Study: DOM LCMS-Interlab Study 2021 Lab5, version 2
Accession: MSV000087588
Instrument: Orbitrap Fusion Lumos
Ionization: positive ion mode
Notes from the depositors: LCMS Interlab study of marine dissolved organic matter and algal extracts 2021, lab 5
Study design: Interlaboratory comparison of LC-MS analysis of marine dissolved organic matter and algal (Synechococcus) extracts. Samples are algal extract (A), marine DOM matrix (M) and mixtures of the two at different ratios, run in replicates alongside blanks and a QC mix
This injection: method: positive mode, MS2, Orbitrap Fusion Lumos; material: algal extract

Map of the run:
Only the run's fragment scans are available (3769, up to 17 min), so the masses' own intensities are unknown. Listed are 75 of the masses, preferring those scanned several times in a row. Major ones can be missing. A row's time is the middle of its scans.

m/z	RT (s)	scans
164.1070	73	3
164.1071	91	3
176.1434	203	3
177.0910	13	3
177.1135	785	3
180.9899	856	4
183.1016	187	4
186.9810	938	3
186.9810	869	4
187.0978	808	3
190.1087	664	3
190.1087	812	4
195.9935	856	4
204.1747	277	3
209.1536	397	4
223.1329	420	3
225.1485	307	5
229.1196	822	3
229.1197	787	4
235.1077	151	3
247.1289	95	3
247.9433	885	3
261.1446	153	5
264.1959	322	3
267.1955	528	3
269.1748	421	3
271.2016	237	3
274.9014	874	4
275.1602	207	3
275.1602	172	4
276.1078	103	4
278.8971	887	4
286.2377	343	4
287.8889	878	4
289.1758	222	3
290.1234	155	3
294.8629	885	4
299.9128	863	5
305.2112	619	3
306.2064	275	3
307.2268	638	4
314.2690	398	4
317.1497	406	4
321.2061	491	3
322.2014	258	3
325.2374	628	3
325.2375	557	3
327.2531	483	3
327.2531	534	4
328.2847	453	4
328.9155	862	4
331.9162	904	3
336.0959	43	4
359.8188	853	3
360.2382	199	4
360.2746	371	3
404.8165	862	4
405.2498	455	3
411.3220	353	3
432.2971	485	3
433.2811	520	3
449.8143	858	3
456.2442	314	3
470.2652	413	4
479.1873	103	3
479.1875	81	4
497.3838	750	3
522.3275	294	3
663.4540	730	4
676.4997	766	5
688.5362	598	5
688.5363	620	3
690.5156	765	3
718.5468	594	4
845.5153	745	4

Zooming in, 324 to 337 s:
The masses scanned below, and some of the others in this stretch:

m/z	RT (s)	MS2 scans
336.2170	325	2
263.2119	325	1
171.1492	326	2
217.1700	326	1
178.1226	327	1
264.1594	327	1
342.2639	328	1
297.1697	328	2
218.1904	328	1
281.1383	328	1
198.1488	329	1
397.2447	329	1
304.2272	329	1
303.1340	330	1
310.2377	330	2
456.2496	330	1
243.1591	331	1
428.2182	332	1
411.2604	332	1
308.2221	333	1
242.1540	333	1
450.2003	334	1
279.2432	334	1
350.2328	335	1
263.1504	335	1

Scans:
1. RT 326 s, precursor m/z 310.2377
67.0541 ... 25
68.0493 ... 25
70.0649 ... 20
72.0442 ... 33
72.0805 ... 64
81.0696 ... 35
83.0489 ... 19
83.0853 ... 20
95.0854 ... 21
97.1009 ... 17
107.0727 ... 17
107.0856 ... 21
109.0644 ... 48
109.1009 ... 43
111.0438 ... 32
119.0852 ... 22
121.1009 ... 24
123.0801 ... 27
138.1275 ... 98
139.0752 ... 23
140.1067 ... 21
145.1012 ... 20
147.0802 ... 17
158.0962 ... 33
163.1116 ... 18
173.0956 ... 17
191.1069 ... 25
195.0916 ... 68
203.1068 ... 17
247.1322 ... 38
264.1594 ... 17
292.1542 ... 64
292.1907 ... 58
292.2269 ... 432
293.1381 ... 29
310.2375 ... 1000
Composition C18H32NO3+; not identified further.
Assigned peaks: 67.0541 C5H7+; 68.0493 C4H6N+; 70.0649 C4H8N+; 72.0442 C3H6NO+; 72.0805 C4H10N+; 81.0696 C6H9+; 83.0489 C5H7O+; 83.0853 C6H11+; 95.0854 C7H11+; 97.1009 C7H13+; 107.0856 C8H11+; 109.0644 C7H9O+; 109.1009 C8H13+; 111.0438 C6H7O2+ loss of C12H25NO; 119.0852 C9H11+ loss of C9H21NO3; 121.1009 C9H13+ loss of C9H19NO3; 123.0801 C8H11O+ loss of C10H21NO2; 138.1275 C9H16N+ loss of C9H16O3; 139.0752 C8H11O2+ loss of C10H21NO; 140.1067 C8H14NO+ loss of C10H18O2; 145.1012 C11H13+; 158.0962 C11H12N+; 163.1116 C11H15O+ loss of C7H17NO2; 292.2269 C18H30NO2+ loss of H2O; 310.2375 precursor

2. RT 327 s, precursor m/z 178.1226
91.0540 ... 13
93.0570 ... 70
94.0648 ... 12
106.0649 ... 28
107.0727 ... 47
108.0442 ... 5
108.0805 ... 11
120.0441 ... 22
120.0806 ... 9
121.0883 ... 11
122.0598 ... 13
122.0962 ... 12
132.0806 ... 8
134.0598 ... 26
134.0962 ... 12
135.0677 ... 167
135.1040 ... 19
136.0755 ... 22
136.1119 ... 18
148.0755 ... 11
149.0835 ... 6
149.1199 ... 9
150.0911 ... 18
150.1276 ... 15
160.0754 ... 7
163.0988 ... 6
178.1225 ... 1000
Composition C11H16NO+; not identified further.
Assigned peaks: 91.0540 C7H7+ loss of C4H9NO; 93.0570 C6H7N+•; 94.0648 C6H8N+ loss of C5H8O; 106.0649 C7H8N+ loss of C4H8O; 107.0727 C7H9N+•; 108.0805 C7H10N+ loss of C4H6O; 120.0441 C7H6NO+ loss of C4H10; 120.0806 C8H10N+ loss of C3H6O; 122.0598 C7H8NO+ loss of C4H8; 122.0962 C8H12N+ loss of C3H4O; 132.0806 C9H10N+ loss of C2H6O; 134.0598 C8H8NO+ loss of C3H8; 134.0962 C9H12N+ loss of C2H4O; 135.0677 C8H9NO+•; 135.1040 C9H13N+•; 136.0755 C8H10NO+ loss of C3H6; 136.1119 C9H14N+ loss of C2H2O; 148.0755 C9H10NO+ loss of C2H6; 150.0911 C9H12NO+ loss of C2H4; 150.1276 C10H16N+ loss of CO; 178.1225 precursor

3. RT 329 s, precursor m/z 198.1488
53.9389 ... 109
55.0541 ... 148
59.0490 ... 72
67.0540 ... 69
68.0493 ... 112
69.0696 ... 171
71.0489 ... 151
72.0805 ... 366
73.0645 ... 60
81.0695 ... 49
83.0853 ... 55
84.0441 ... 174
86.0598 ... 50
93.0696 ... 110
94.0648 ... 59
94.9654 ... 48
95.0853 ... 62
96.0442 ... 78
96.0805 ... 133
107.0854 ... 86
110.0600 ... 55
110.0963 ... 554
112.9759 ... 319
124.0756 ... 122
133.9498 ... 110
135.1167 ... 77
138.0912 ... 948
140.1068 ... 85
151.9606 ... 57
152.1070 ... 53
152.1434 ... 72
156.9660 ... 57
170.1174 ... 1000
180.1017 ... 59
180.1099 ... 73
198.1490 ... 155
Composition C11H20NO2+; not identified further.
Assigned peaks: 55.0541 C4H7+ loss of C7H13NO2; 59.0490 C3H7O+ loss of C8H13NO; 67.0540 C5H7+ loss of C6H13NO2; 68.0493 C4H6N+ loss of C7H14O2; 69.0696 C5H9+ loss of C6H11NO2; 71.0489 C4H7O+ loss of C7H13NO; 72.0805 C4H10N+ loss of C7H10O2; 73.0645 C4H9O+ loss of C7H11NO; 81.0695 C6H9+ loss of C5H11NO2; 83.0853 C6H11+ loss of C5H9NO2; 84.0441 C4H6NO+ loss of C7H14O; 86.0598 C4H8NO+ loss of C7H12O; 93.0696 C7H9+ loss of C4H11NO2; 94.0648 C6H8N+ loss of C5H12O2; 95.0853 C7H11+ loss of C4H9NO2; 96.0442 C5H6NO+ loss of C6H14O; 96.0805 C6H10N+ loss of C5H10O2; 107.0854 C8H11+ loss of C3H9NO2; 110.0600 C6H8NO+ loss of C5H12O; 110.0963 C7H12N+ loss of C4H8O2; 124.0756 C7H10NO+ loss of C4H10O; 135.1167 C10H15+ loss of CH5NO2; 138.0912 C8H12NO+ loss of C3H8O; 140.1068 C8H14NO+ loss of C3H6O; 152.1070 C9H14NO+ loss of C2H6O; 152.1434 C10H18N+ loss of CH2O2; 170.1174 C9H16NO2+ loss of C2H4; 198.1490 precursor

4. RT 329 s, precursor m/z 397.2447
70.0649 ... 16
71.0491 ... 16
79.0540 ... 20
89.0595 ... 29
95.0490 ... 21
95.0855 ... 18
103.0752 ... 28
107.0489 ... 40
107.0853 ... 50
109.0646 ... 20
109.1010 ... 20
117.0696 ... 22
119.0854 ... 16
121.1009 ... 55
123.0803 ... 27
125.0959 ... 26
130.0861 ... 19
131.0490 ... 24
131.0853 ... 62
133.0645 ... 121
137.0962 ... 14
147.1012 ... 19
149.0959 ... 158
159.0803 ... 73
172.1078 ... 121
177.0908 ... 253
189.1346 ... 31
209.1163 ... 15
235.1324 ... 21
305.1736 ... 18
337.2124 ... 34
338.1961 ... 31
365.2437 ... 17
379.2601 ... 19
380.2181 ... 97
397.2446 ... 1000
Best ion formula, uncertain: C19H33N4O5+.
Assigned peaks: 70.0649 C4H8N+; 71.0491 C4H7O+; 79.0540 C6H7+; 95.0490 C6H7O+; 95.0855 C7H11+; 103.0752 C5H11O2+; 107.0489 C7H7O+; 107.0853 C8H11+; 109.0646 C7H9O+; 109.1010 C8H13+; 117.0696 C9H9+; 119.0854 C9H11+; 121.1009 C9H13+; 123.0803 C8H11O+; 125.0959 C8H13O+; 130.0861 C6H12NO2+; 131.0490 C9H7O+; 131.0853 C10H11+; 133.0645 C9H9O+; 137.0962 C9H13O+; 147.1012 C7H15O3+; 149.0959 C10H13O+; 159.0803 C11H11O+; 172.1078 C7H14N3O2+; 177.0908 C11H13O2+; 189.1346 C7H17N4O2+; 209.1163 C12H17O3+ loss of C7H16N4O2; 235.1324 C14H19O3+ loss of C5H14N4O2; 337.2124 C18H29N2O4+ loss of CH4N2O; 338.1961 C18H28NO5+ loss of CH5N3; 380.2181 C19H30N3O5+ loss of NH3; 397.2446 precursor

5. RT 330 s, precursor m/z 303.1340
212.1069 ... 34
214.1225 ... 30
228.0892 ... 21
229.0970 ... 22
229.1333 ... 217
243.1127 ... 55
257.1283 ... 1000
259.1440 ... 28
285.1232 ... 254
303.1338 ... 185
Composition C16H19N2O4+; not identified further.
Assigned peaks: 229.1333 C14H17N2O+ loss of C2H2O3; 243.1127 C14H15N2O2+ loss of C2H4O2; 257.1283 C15H17N2O2+ loss of CH2O2; 285.1232 C16H17N2O3+ loss of H2O; 303.1338 precursor

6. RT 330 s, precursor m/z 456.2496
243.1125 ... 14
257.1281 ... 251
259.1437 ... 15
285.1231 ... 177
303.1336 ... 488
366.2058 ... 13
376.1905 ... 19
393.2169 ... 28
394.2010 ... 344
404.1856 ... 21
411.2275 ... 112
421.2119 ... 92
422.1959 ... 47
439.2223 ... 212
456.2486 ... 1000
Composition C25H34N3O5+; not identified further.
Assigned peaks: 257.1281 C15H17N2O2+ loss of C10H17NO3; 285.1231 C16H17N2O3+ loss of C9H17NO2; 303.1336 C16H19N2O4+ loss of C9H15NO; 393.2169 C24H29N2O3+ loss of CH5NO2; 394.2010 C24H28NO4+ loss of CH6N2O; 411.2275 C24H31N2O4+ loss of CH3NO; 421.2119 C25H29N2O4+ loss of H2O + NH3; 439.2223 C25H31N2O5+ loss of NH3; 456.2486 precursor

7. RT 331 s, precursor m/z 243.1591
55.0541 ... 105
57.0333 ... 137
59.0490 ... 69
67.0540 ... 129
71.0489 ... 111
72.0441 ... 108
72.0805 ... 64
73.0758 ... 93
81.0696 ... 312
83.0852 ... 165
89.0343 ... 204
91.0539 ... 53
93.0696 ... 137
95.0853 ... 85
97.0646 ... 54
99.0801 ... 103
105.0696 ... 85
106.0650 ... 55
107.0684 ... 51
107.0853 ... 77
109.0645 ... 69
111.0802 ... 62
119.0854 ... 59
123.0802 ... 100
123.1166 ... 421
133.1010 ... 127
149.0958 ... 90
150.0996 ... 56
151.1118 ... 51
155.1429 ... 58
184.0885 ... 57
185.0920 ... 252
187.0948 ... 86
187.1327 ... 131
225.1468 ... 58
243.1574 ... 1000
Best ion formula, uncertain: C13H23O4+.
Assigned peaks: 55.0541 C4H7+ loss of C9H16O4; 57.0333 C3H5O+ loss of C10H18O3; 59.0490 C3H7O+ loss of C10H16O3; 67.0540 C5H7+ loss of C8H16O4; 71.0489 C4H7O+ loss of C9H16O3; 81.0696 C6H9+ loss of C7H14O4; 83.0852 C6H11+ loss of C7H12O4; 91.0539 C7H7+; 93.0696 C7H9+ loss of C6H14O4; 95.0853 C7H11+ loss of C6H12O4; 97.0646 C6H9O+ loss of C7H14O3; 99.0801 C6H11O+ loss of C7H12O3; 105.0696 C8H9+; 107.0853 C8H11+ loss of C5H12O4; 109.0645 C7H9O+ loss of C6H14O3; 111.0802 C7H11O+ loss of C6H12O3; 119.0854 C9H11+; 123.0802 C8H11O+ loss of C5H12O3; 123.1166 C9H15+ loss of C4H8O4; 133.1010 C10H13+; 149.0958 C10H13O+; 151.1118 C10H15O+ loss of C3H8O3; 155.1429 C10H19O+ loss of C3H4O3; 187.1327 C10H19O3+ loss of C3H4O; 243.1574 precursor

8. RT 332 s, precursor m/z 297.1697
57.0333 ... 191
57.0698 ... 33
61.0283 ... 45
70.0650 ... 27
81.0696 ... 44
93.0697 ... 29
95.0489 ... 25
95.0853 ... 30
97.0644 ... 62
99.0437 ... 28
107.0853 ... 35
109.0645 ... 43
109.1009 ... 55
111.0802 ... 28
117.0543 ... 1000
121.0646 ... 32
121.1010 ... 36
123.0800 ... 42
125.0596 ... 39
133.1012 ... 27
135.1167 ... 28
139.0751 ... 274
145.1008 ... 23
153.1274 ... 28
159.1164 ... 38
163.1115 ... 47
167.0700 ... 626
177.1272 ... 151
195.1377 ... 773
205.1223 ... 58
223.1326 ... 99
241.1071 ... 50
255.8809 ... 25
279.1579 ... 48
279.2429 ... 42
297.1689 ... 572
Best ion formula, uncertain: C16H25O5+.
Assigned peaks: 57.0333 C3H5O+; 61.0283 C2H5O2+; 81.0696 C6H9+; 97.0644 C6H9O+; 109.0645 C7H9O+ loss of C9H16O4; 109.1009 C8H13+ loss of C8H12O5; 117.0543 C5H9O3+ loss of C11H16O2; 123.0800 C8H11O+ loss of C8H14O4; 139.0751 C8H11O2+ loss of C8H14O3; 163.1115 C11H15O+ loss of C5H10O4; 167.0700 C9H11O3+ loss of C7H14O2; 177.1272 C12H17O+ loss of C4H8O4; 195.1377 C12H19O2+ loss of C4H6O3; 205.1223 C13H17O2+ loss of C3H8O3; 223.1326 C13H19O3+ loss of C3H6O2; 241.1071 C12H17O5+ loss of C4H8; 279.1579 C16H23O4+ loss of H2O; 297.1689 precursor

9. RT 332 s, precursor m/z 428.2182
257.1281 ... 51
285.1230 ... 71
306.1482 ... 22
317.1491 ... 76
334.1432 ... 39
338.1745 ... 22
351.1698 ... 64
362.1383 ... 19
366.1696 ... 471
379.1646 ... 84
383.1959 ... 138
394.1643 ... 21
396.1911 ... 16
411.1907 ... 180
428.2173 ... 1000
Composition C23H30N3O5+; not identified further.
Assigned peaks: 257.1281 C15H17N2O2+ loss of C8H13NO3; 285.1230 C16H17N2O3+ loss of C7H13NO2; 306.1482 C20H20NO2+ loss of C3H10N2O3; 317.1491 C17H21N2O4+ loss of C6H9NO; 334.1432 C21H20NO3+; 338.1745 C21H24NO3+ loss of C2H6N2O2; 351.1698 C21H23N2O3+ loss of C2H7NO2; 366.1696 C22H24NO4+ loss of CH6N2O; 379.1646 C22H23N2O4+; 383.1959 C22H27N2O4+ loss of CH3NO; 411.1907 C23H27N2O5+ loss of NH3; 428.2173 precursor

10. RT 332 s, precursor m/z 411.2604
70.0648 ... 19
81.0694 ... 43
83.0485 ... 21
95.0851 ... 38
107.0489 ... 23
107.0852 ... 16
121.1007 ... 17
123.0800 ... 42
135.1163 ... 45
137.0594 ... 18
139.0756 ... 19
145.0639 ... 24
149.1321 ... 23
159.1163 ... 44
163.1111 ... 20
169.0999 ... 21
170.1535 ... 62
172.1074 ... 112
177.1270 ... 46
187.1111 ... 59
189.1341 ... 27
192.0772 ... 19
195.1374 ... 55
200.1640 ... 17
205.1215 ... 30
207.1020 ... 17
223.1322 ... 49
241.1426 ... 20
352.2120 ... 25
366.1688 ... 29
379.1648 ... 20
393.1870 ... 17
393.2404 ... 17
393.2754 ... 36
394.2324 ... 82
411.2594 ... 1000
Best ion formula, uncertain: C20H35N4O5+.
Assigned peaks: 70.0648 C4H8N+; 81.0694 C6H9+; 83.0485 C5H7O+; 95.0851 C7H11+; 107.0489 C7H7O+; 107.0852 C8H11+; 121.1007 C9H13+; 123.0800 C8H11O+; 135.1163 C10H15+; 137.0594 C8H9O2+; 139.0756 C8H11O2+; 145.0639 C10H9O+; 149.1321 C11H17+; 159.1163 C12H15+; 163.1111 C11H15O+; 169.0999 C13H13+; 170.1535 C10H20NO+; 172.1074 C7H14N3O2+; 177.1270 C12H17O+; 187.1111 C13H15O+; 189.1341 C7H17N4O2+; 192.0772 C9H10N3O2+; 195.1374 C12H19O2+; 200.1640 C11H22NO2+; 205.1215 C13H17O2+; 207.1020 C12H15O3+; 223.1322 C13H19O3+ loss of C7H16N4O2; 241.1426 C13H21O4+ loss of C7H14N4O; 352.2120 C19H30NO5+ loss of CH5N3; 394.2324 C20H32N3O5+ loss of NH3; 411.2594 precursor

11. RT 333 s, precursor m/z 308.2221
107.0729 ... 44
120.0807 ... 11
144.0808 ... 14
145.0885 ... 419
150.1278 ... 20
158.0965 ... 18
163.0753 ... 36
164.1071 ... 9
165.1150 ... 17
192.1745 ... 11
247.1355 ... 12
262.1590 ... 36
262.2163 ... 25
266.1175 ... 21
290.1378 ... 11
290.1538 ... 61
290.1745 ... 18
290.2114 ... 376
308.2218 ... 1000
Likely formula C18H29NO3 ([M+H]+, ion C18H30NO3+).
Assigned peaks: 107.0729 C7H9N+•; 145.0885 C10H11N+•; 150.1278 C10H16N+ loss of C8H14O3; 158.0965 C11H12N+; 163.0753 C10H11O2+ loss of C8H19NO; 262.2163 C17H28NO+ loss of CH2O2; 290.2114 C18H28NO2+ loss of H2O; 308.2218 precursor

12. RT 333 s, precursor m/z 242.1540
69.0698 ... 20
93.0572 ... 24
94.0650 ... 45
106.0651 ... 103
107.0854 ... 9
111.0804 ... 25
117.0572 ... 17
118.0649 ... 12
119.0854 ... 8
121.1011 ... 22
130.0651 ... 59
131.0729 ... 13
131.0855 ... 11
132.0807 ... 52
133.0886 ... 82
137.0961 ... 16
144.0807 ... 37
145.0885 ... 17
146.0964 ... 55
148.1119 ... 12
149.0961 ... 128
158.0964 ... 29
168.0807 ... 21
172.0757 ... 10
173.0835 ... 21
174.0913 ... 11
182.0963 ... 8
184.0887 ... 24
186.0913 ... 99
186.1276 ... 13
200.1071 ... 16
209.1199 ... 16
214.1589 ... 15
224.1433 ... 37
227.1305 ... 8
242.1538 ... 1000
Composition C16H20NO+; not identified further.
Assigned peaks: 69.0698 C5H9+ loss of C11H11NO; 93.0572 C6H7N+•; 94.0650 C6H8N+ loss of C10H12O; 106.0651 C7H8N+ loss of C9H12O; 107.0854 C8H11+ loss of C8H9NO; 111.0804 C7H11O+ loss of C9H9N; 117.0572 C8H7N+•; 118.0649 C8H8N+ loss of C8H12O; 119.0854 C9H11+ loss of C7H9NO; 121.1011 C9H13+ loss of C7H7NO; 130.0651 C9H8N+ loss of C7H12O; 131.0729 C9H9N+•; 131.0855 C10H11+ loss of C6H9NO; 132.0807 C9H10N+ loss of C7H10O; 137.0961 C9H13O+ loss of C7H7N; 144.0807 C10H10N+ loss of C6H10O; 145.0885 C10H11N+•; 146.0964 C10H12N+ loss of C6H8O; 148.1119 C10H14N+ loss of C6H6O; 149.0961 C10H13O+ loss of C6H7N; 158.0964 C11H12N+ loss of C5H8O; 168.0807 C12H10N+ loss of C4H10O; 172.0757 C11H10NO+ loss of C5H10; 173.0835 C11H11NO+•; 174.0913 C11H12NO+ loss of C5H8; 182.0963 C13H12N+ loss of C3H8O; 184.0887 C13H12O+•; 186.0913 C12H12NO+ loss of C4H8; 186.1276 C13H16N+ loss of C3H4O; 200.1071 C13H14NO+ loss of C3H6; 209.1199 C15H15N+•; 214.1589 C15H20N+ loss of CO; 224.1433 C16H18N+ loss of H2O; 242.1538 precursor

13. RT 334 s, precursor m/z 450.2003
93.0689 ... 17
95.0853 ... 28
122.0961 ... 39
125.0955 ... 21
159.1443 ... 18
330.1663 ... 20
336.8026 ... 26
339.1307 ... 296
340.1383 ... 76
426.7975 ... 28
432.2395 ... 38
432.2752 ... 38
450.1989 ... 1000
Composition C23H29N3NaO5+; not identified further. This ion alone may not settle the call.
Assigned peaks: 93.0689 C7H9+; 95.0853 C7H11+; 122.0961 C8H12N+; 125.0955 C8H13O+; 330.1663 C17H25NNaO4+ loss of C6H4N2O; 339.1307 C17H20N2NaO4+ loss of C6H9NO; 340.1383 C17H21N2NaO4+•; 450.1989 precursor

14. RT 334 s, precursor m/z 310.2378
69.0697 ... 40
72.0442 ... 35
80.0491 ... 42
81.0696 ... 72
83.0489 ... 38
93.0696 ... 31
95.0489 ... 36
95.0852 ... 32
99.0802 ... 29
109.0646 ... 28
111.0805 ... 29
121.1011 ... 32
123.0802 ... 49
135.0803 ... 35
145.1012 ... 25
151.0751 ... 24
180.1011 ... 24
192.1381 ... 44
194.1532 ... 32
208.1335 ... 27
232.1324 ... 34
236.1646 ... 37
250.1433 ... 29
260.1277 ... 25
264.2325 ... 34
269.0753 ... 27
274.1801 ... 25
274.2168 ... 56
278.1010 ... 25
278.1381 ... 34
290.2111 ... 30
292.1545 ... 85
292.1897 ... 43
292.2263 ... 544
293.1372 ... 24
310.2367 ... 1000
Likely formula C18H31NO3 ([M+H]+, ion C18H32NO3+).
Assigned peaks: 69.0697 C5H9+; 72.0442 C3H6NO+; 80.0491 C5H6N+; 81.0696 C6H9+; 83.0489 C5H7O+; 93.0696 C7H9+; 95.0489 C6H7O+; 95.0852 C7H11+; 99.0802 C6H11O+; 109.0646 C7H9O+; 111.0805 C7H11O+ loss of C11H21NO2; 121.1011 C9H13+ loss of C9H19NO3; 123.0802 C8H11O+ loss of C10H21NO2; 135.0803 C9H11O+ loss of C9H21NO2; 145.1012 C11H13+; 151.0751 C9H11O2+ loss of C9H21NO; 180.1011 C10H14NO2+ loss of C8H18O; 192.1381 C12H18NO+ loss of C6H14O2; 194.1532 C12H20NO+ loss of C6H12O2; 208.1335 C12H18NO2+ loss of C6H14O; 236.1646 C14H22NO2+ loss of C4H10O; 264.2325 C17H30NO+ loss of CH2O2; 274.2168 C18H28NO+ loss of 2 H2O; 292.2263 C18H30NO2+ loss of H2O; 310.2367 precursor

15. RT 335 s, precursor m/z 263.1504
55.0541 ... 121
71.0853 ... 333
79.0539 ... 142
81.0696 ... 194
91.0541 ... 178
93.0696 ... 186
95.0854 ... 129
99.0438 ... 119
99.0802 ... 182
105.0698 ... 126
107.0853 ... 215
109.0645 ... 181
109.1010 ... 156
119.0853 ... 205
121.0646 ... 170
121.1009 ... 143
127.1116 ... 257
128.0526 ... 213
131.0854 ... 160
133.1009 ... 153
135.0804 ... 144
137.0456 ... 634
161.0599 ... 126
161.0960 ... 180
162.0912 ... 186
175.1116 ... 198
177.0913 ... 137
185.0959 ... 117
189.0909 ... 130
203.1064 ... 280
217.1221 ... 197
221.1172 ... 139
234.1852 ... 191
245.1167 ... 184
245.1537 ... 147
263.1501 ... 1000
Small ions: 137.0456 C5H5N4O+, 133.1009 C10H13+, 131.0854 C10H11+, 127.1116 C8H15O+, 121.1009 C9H13+, 119.0853 C9H11+, 109.1010 C8H13+, 107.0853 C8H11+, 105.0698 C8H9+, 99.0802 C6H11O+, 99.0438 C5H7O2+, 95.0854 C7H11+, 93.0696 C7H9+, 91.0541 C7H7+, 81.0696 C6H9+, 79.0539 C6H7+, 71.0853 C5H11+, 55.0541 C4H7+. Ranked ion formulas (unconfirmed): C13H19N4O2+ 0.38.

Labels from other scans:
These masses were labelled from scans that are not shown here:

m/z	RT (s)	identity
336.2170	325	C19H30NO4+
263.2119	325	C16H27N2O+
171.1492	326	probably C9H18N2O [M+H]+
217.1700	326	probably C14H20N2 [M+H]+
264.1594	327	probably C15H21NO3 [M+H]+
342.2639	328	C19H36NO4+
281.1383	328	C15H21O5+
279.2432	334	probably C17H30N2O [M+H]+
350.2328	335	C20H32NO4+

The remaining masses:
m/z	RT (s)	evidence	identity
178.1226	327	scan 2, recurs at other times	C11H16NO+ (perhaps background, or a peak's tail)
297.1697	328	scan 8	tentatively C16H25O5+
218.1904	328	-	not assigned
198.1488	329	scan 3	C11H20NO2+
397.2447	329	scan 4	tentatively C19H33N4O5+
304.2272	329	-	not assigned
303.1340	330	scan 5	C16H19N2O4+
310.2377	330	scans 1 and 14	probably C18H31NO3 [M+H]+
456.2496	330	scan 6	C25H34N3O5+
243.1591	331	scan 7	tentatively C13H23O4+
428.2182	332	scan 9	C23H30N3O5+
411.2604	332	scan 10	tentatively C20H35N4O5+
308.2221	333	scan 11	probably C18H29NO3 [M+H]+
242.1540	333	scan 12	C16H20NO+
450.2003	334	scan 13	probably C23H29N3NaO5+
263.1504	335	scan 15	not assigned